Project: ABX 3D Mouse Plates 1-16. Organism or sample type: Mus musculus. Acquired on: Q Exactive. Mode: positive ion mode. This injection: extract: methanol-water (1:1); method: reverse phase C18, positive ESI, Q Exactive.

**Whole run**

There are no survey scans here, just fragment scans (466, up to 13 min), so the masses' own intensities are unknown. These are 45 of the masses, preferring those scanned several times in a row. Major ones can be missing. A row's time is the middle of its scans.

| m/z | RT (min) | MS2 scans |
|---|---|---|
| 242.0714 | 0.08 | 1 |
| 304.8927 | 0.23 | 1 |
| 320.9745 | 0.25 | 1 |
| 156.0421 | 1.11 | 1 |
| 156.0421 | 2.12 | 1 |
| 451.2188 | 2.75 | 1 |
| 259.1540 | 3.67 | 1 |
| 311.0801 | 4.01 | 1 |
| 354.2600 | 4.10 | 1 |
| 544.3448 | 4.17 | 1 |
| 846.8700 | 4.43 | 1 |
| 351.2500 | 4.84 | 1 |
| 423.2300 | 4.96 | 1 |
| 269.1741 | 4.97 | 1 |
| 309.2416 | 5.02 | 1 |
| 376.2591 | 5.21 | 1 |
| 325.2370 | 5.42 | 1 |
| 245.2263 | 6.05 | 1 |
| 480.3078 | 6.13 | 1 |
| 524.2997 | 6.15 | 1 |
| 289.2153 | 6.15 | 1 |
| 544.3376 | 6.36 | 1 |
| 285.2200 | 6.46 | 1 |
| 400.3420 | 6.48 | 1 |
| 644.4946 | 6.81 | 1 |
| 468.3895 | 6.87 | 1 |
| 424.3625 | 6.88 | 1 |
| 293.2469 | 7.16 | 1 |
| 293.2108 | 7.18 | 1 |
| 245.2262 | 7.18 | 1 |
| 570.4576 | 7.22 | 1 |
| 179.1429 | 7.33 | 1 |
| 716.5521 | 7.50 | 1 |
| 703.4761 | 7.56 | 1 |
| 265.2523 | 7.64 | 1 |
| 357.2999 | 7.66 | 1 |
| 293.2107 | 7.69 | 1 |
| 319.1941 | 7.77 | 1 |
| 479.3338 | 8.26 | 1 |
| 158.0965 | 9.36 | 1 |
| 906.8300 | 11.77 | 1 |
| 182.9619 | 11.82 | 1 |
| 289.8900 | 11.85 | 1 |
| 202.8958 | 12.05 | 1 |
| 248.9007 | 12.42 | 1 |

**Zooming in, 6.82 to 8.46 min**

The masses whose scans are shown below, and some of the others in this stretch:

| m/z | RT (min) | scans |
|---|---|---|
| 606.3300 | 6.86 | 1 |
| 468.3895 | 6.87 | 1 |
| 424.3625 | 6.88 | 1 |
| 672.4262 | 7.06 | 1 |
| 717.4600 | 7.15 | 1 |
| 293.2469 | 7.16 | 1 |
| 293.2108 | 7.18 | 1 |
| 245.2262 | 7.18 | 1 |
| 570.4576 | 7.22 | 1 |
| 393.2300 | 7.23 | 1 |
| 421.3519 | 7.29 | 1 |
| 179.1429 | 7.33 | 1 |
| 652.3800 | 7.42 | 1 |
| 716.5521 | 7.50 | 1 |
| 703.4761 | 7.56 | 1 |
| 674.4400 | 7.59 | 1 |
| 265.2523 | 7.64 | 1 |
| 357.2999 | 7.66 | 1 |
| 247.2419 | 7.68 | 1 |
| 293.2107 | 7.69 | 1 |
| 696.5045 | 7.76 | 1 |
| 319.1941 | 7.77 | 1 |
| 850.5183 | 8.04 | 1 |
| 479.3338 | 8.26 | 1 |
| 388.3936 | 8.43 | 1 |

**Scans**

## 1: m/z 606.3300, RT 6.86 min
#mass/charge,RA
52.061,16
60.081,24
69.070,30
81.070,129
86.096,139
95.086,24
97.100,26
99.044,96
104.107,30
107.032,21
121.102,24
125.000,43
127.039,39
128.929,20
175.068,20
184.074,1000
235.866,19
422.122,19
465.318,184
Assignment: Small ions: 99.044 C5H7O2+, 86.096 C5H12N+, 81.070 C6H9+.

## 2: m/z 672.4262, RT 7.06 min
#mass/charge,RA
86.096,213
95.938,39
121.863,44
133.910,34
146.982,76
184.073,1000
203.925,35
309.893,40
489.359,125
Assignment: Small ions: 86.096 C5H12N+. Tentative formulas, best first: C42H58NO6+ 0.21.

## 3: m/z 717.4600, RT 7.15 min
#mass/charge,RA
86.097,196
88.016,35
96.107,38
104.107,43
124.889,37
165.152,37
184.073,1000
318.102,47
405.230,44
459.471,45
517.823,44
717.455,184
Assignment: Small ions: 86.097 C5H12N+. Tentative formulas, best first: C40H66N2O7P+ 0.13.

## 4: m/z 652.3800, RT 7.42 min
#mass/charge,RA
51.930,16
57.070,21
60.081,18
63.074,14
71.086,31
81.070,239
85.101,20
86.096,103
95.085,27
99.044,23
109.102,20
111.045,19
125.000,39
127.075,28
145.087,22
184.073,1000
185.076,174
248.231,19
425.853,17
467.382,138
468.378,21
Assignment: A weak lead: PS 25:1;O, C31H58NO11P, [M+H]+.
Assigned peaks:
81.070 = C6H9+
86.096 = C5H12N+
184.073 = C5H15NO4P+

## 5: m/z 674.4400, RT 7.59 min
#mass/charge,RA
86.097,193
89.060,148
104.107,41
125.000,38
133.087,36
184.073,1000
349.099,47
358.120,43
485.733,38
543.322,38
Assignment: A weak lead: PS 29:1, C35H66NO10P, [M+H-H2O]+.
Assigned peaks:
86.097 = C5H12N+
104.107 = C5H14NO+
184.073 = C5H15NO4P+
358.120 = C19H21NO4P+

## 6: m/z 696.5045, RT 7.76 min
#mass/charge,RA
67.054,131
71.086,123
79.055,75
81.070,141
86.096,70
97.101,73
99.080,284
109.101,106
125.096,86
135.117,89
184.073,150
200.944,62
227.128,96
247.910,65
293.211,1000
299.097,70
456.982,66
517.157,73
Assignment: Tentative formulas, best first: C39H70NO9+ 0.80. If right, neutral C39H69NO9, [M+H]+. Assuming C39H70NO9+: fragments: 293.211 C18H29O3+, 227.128 C12H19O4+, 135.117 C10H15+, 125.096 C8H13O+, 109.101 C8H13+, 99.080 C6H11O+, 97.101 C7H13+, 86.096 C5H12N+, 81.070 C6H9+, 79.055 C6H7+, 71.086 C5H11+, 67.054 C5H7+.

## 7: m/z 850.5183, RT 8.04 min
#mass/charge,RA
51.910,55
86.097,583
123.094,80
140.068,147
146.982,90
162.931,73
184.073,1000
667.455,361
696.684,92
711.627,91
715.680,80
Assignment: Ion formula probably C44H78NNaO11P+.
Assigned peaks:
86.097 = C5H12N+
140.068 = C5H11NNaO2+
146.982 = C2H5NaO4P+

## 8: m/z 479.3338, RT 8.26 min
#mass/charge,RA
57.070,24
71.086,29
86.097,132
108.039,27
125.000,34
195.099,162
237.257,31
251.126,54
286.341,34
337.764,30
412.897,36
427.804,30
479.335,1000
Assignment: Small ions: 86.097 C5H12N+, 71.086 C5H11+, 57.070 C4H9+.

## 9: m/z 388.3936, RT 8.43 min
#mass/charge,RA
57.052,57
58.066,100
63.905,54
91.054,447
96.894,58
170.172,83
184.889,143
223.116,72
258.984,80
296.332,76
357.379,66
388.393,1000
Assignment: N-Benzyldimethylstearyl ammonium, CCCCCCCCCCCCCCCCCC[N+](C)(C)Cc1ccccc1 or a close isomer (C27H50N, [M]+). A better scan would help confirm this.
Assigned peaks:
58.066 = C3H8N+
91.054 = C7H7+
296.332 = C20H42N+ (loss of C7H8)
388.393 = C27H50N+ precursor

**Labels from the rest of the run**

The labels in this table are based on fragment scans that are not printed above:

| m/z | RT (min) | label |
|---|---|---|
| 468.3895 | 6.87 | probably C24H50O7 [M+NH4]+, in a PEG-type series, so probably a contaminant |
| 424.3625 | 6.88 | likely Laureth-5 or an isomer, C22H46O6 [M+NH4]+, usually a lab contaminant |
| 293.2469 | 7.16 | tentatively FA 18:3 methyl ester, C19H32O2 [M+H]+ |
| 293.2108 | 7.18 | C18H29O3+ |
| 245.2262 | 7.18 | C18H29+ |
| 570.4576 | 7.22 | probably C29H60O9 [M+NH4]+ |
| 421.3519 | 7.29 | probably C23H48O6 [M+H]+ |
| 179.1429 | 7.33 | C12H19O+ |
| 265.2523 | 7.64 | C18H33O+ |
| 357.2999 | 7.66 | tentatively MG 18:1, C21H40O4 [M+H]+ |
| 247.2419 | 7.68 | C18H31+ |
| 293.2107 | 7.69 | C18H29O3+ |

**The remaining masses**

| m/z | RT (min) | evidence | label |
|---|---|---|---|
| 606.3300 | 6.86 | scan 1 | unknown |
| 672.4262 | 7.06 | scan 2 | unknown |
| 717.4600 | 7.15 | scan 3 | unknown |
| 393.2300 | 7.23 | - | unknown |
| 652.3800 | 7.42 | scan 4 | tentatively PS 25:1;O, C31H58NO11P [M+H]+ |
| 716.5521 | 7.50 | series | likely a PEG-type polymer or detergent, one of a series 44.026 Da apart in neutral mass |
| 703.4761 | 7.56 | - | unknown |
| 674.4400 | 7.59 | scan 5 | tentatively PS 29:1, C35H66NO10P [M+H-H2O]+ |
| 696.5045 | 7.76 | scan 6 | unknown |
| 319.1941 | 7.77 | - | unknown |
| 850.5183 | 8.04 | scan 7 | tentatively C44H78NNaO11P+ |
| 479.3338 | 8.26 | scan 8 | unknown |
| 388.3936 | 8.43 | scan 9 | likely N-Benzyldimethylstearyl ammonium or an isomer, C27H50N [M]+, usually a lab contaminant |